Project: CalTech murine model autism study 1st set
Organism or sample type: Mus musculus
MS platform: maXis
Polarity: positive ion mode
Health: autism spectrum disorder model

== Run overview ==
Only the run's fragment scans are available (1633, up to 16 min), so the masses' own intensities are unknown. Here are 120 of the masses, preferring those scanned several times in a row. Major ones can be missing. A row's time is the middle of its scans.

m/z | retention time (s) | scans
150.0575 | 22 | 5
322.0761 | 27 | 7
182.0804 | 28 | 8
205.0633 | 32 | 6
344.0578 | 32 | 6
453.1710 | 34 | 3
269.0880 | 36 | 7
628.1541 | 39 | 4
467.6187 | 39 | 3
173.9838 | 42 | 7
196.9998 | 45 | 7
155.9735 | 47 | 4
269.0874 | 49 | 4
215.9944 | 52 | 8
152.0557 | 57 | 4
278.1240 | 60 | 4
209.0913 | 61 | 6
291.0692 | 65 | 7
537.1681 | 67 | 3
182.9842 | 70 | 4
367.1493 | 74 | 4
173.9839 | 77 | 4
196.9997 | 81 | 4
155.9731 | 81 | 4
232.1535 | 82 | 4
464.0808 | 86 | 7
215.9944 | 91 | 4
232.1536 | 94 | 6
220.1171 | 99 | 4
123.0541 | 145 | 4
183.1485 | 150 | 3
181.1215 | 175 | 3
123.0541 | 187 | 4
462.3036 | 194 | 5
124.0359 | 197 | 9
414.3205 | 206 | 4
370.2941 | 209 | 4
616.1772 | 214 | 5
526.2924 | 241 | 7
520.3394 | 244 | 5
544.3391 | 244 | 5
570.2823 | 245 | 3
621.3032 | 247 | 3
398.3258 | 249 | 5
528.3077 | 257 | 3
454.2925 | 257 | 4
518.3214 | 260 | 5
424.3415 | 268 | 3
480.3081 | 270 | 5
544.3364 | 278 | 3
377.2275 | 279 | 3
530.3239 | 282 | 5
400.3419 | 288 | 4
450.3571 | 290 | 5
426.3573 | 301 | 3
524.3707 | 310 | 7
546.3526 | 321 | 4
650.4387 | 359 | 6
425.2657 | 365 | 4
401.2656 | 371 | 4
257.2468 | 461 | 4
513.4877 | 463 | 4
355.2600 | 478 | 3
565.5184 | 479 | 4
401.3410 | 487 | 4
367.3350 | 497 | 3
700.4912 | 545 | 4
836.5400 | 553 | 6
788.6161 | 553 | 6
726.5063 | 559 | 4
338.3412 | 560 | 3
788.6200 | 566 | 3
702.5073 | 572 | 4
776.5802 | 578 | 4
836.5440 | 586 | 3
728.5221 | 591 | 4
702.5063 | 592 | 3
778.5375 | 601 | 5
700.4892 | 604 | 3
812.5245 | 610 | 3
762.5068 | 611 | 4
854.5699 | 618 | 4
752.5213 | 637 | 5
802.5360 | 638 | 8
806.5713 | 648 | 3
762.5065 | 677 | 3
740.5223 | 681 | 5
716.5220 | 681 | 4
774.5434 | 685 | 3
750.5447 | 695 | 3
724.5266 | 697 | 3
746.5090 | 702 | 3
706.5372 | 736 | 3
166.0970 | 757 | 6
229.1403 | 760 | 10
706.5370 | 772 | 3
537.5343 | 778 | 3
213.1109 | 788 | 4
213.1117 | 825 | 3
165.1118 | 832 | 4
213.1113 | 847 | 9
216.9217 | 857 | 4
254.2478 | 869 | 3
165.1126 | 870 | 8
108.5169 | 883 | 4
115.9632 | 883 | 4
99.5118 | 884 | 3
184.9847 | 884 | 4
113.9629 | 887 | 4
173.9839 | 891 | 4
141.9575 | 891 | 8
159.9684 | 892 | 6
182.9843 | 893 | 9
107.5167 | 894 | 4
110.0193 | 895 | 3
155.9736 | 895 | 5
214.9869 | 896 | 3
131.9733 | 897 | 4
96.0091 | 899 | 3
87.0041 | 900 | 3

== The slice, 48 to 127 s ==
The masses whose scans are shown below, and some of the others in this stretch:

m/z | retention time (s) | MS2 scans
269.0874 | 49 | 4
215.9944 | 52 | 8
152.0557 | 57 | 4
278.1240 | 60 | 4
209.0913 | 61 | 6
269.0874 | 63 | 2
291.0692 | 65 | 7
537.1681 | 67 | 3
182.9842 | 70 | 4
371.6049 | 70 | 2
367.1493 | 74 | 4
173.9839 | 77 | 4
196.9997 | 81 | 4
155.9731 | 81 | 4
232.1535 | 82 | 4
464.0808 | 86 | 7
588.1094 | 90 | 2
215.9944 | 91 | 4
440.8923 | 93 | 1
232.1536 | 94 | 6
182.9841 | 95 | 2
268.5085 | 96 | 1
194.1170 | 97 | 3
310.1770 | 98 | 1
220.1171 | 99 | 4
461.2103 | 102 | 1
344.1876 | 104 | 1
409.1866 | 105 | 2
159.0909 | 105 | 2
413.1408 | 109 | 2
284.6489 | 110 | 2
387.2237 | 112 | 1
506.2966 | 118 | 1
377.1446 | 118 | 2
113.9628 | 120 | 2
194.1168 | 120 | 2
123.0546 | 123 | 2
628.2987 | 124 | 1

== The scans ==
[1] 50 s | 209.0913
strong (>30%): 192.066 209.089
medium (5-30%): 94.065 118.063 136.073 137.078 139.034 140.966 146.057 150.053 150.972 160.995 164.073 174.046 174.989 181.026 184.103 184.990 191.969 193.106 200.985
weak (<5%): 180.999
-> C10H13N2O3+; most likely C10H12N2O3 as [M+H]+. No structure assigned. Confidence 0.88.
Annotated peaks:
  94.065 C6H8N+
  150.053 C8H8NO2+ loss of C2H5NO
  192.066 C10H10NO3+ loss of NH3
  209.089 precursor
Candidates for C10H12N2O3 [M+H]+, with the chance of each:
  Kynurenine, Nc1ccccc1C(=O)CC(N)C(=O)O, p=4%
  3-(2-aminoethyl)-1H-indole-4,5,7-triol, NCCc1c[nH]c2c(O)cc(O)c(O)c12, p=4%
  3-(2-aminoethyl)-1H-indole-5,6,7-triol, NCCc1c[nH]c2c(O)c(O)c(O)cc12, p=3%
  other, p=89%

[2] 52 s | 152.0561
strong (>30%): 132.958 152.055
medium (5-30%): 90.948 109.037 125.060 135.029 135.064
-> Best ion formula, uncertain: C5H6N5O+.

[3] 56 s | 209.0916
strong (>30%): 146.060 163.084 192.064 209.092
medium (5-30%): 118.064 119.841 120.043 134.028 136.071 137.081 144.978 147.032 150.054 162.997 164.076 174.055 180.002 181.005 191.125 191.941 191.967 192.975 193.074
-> Composition C10H13N2O3+; not identified further. A better scan would help confirm this. Confidence 0.98.
Annotated peaks:
  118.064 C8H8N+ loss of C2H5NO3
  120.043 C7H6NO+ loss of C3H7NO2
  146.060 C9H8NO+ loss of CH5NO2
  147.032 C8H5NO2+•
  150.054 C8H8NO2+ loss of C2H5NO
  174.055 C10H8NO2+ loss of H2O + NH3
  192.064 C10H10NO3+ loss of NH3
  209.092 precursor

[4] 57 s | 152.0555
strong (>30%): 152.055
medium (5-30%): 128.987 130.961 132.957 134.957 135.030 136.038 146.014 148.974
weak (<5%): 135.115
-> Best ion formula, uncertain: C5H6N5O+. A better scan would help confirm this.

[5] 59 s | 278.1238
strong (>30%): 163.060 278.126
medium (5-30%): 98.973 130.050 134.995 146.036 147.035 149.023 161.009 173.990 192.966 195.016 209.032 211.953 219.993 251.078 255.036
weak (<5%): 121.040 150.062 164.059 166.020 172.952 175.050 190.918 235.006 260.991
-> Tentatively Queuine, Nc1nc2[nH]cc(CNC3C=CC(O)C3O)c2c(=O)[nH]1 (C12H15N5O3, [M+H]+). Confidence 0.58.
Annotated peaks:
  146.036 C9H6O2+•
  149.023 C8H5O3+
  163.060 C7H7N4O+
  175.050 C9H7N2O2+
  278.126 precursor
Candidates for C12H15N5O3 [M+H]+, with the chance of each:
  Queuine, Nc1nc2[nH]cc(CNC3C=CC(O)C3O)c2c(=O)[nH]1, p=58%
  other, p=42%

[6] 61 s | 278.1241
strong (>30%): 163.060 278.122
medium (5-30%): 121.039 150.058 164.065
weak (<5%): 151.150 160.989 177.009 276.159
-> Tentatively Queuine, Nc1nc2[nH]cc(CNC3C=CC(O)C3O)c2c(=O)[nH]1 (C12H15N5O3, [M+H]+). A better scan would help confirm this. Confidence 0.69.
Annotated peaks:
  121.039 C6H5N2O+
  163.060 C7H7N4O+
  278.122 precursor
Candidates for C12H15N5O3 [M+H]+, with the chance of each:
  Queuine, Nc1nc2[nH]cc(CNC3C=CC(O)C3O)c2c(=O)[nH]1, p=69%
  other, p=31%

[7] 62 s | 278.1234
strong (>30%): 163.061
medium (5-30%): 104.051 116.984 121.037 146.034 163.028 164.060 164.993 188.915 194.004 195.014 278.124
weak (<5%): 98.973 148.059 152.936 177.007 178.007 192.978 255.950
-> Likely Queuine, Nc1nc2[nH]cc(CNC3C=CC(O)C3O)c2c(=O)[nH]1 (C12H15N5O3, [M+H]+). Confidence 0.74. Class: Pyrrolopyrimidines.
Annotated peaks:
  146.034 C7H4N3O+
  163.061 C7H7N4O+
  278.124 precursor
Candidates for C12H15N5O3 [M+H]+, with the chance of each:
  Queuine, Nc1nc2[nH]cc(CNC3C=CC(O)C3O)c2c(=O)[nH]1, p=74%
  other, p=26%

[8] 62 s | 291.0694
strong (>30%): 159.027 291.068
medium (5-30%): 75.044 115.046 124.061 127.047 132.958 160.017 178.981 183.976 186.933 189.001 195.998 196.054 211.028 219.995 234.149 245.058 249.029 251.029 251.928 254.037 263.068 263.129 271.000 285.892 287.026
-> Tentatively Inosine, O=c1nc[nH]c2c1ncn2C1OC(CO)C(O)C1O (C10H12N4O5, [M+Na]+). Confidence 0.69. Class: Purine nucleosides. A better scan would help confirm this.
Annotated peaks:
  75.044 C3H7O2+
  127.047 C3H8N2NaO2+
  159.027 C5H4N4NaO+
  291.068 precursor
Candidates for C10H12N4O5 [M+Na]+, with the chance of each:
  Inosine, O=c1nc[nH]c2c1ncn2C1OC(CO)C(O)C1O, p=69%
  Allopurinol riboside, OCC1OC(n2ncc3c(O)ncnc32)C(O)C1O, p=4%
  other, p=27%

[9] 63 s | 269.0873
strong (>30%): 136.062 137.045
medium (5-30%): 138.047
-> Appears at about the same time as scan 8, and the two masses fit one molecule, C10H12N4O5, as [M+Na]+ there and [M+H]+ here. Inosine, O=c1nc[nH]c2c1ncn2C1OC(CO)C(O)C1O; C10H12N4O5, [M+H]+. No standard was run. Confidence 0.91.
Annotated peaks:
  136.062 C7H8N2O+•
  137.045 C5H5N4O+
Candidates for C10H12N4O5 [M+H]+, with the chance of each:
  Inosine, O=c1nc[nH]c2c1ncn2C1OC(CO)C(O)C1O, p=91%
  other, p=9%

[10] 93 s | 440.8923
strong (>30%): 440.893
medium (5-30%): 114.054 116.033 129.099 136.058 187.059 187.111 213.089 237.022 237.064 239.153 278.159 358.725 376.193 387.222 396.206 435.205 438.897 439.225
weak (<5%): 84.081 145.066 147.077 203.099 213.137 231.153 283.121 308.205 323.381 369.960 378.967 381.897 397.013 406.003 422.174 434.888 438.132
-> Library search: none. Formula: undetermined. Fragments with one fitting formula: 116.033 C4H6NO3+, 114.054 C5H8NO2+.

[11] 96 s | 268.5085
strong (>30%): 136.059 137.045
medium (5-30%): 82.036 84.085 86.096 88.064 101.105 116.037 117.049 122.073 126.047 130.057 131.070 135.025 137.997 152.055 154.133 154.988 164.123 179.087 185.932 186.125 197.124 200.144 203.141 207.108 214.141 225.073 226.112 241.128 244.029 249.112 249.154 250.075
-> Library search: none. Formula: undetermined.

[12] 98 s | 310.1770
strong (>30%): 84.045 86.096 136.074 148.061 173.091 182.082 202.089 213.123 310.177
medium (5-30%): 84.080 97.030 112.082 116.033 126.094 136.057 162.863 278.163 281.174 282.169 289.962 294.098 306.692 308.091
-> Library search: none. Formula: undetermined. Fragments with one fitting formula: 116.033 C4H6NO3+, 86.096 C5H12N+, 84.080 C5H10N+, 84.045 C4H6NO+. Possible markers: 86.096 (leucine or isoleucine immonium), 84.080 (lysine or pipecolate immonium), 84.045 (glutamate or glutamine fragment).

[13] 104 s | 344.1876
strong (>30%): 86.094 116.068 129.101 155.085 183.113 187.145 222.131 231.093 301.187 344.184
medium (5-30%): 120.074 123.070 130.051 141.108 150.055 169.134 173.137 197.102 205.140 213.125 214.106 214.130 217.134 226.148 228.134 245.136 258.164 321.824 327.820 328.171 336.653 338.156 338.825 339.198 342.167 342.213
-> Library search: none. Formula: undetermined. Precursor loses C8H13NO5 to 141.108. Fragments with one fitting formula: 155.085 C12H11+.

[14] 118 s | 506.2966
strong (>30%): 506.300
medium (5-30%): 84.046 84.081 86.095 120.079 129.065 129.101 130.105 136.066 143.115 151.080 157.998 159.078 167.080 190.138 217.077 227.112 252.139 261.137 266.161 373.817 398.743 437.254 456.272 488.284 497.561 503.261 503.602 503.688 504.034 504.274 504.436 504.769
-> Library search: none. Formula: undetermined. Precursor loses H2O to 488.284. Fragments with one fitting formula: 86.095 C5H12N+, 84.081 C5H10N+. Possible markers: 86.095 (leucine or isoleucine immonium), 84.081 (lysine or pipecolate immonium).

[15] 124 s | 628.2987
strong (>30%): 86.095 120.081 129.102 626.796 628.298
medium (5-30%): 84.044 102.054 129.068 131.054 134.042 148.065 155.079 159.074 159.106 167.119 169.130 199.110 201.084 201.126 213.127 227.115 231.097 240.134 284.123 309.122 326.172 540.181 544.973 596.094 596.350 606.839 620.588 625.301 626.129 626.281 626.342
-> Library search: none. Formula: undetermined. Fragments with one fitting formula: 129.102 C6H13N2O+, 120.081 C8H10N+, 102.054 C4H8NO2+, 84.044 C4H6NO+. Possible markers: 120.081 (phenylalanine immonium), 84.044 (glutamate or glutamine fragment).

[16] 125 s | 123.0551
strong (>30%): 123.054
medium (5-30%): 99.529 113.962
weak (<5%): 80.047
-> Best ion formula, uncertain: C6H7N2O+. A better scan would help confirm this.

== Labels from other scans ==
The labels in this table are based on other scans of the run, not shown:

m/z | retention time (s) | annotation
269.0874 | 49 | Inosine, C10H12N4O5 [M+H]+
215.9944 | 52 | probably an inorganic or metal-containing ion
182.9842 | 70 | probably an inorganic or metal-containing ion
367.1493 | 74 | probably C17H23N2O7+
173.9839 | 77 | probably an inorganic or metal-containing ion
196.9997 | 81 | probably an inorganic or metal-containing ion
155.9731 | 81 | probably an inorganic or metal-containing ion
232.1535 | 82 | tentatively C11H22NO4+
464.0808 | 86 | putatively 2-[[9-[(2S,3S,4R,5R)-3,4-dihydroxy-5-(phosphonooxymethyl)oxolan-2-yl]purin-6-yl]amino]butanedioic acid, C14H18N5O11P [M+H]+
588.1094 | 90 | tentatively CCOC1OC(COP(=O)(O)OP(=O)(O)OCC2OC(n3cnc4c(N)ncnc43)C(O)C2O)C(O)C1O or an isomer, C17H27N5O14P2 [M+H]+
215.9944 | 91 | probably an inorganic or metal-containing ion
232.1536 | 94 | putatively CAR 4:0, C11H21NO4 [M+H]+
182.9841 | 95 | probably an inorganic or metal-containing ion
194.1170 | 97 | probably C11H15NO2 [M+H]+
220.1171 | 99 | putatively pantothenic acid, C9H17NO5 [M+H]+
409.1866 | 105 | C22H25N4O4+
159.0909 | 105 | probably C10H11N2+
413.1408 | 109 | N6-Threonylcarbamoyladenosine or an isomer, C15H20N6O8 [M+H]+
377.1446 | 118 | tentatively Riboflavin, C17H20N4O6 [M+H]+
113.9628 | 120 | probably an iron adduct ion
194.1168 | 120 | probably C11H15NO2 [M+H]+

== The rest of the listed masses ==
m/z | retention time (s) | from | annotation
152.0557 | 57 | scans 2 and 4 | tentatively C5H6N5O+
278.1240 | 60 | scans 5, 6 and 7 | likely Queuine, C12H15N5O3 [M+H]+
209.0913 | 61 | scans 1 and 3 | probably C10H12N2O3 [M+H]+
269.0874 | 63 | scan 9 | Inosine, C10H12N4O5 [M+H]+
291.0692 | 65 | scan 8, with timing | probably [M+Na]+ of the molecule that gives 269.0874 (Inosine)
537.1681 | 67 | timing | probably [2M+H]+ of the molecule that gives 269.0874 (Inosine)
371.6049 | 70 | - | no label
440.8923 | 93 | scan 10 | no label
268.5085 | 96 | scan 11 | no label
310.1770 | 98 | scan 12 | no label
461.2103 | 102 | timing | probably [2M+Na]+ of the molecule that gives 220.1171 (putatively pantothenic acid)
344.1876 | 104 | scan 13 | no label
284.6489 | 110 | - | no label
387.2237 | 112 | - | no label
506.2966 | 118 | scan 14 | no label
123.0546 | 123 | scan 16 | tentatively C6H7N2O+
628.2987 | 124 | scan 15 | no label

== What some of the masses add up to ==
- At 63 s, 3 masses probably come from one molecule, Inosine (C10H12N4O5): 269.0874 [M+H]+, 291.0692 [M+Na]+ and 537.1681 [2M+H]+.
- At 99 s, 2 masses probably come from one molecule, putatively pantothenic acid (C9H17NO5): 220.1171 [M+H]+ and 461.2103 [2M+Na]+.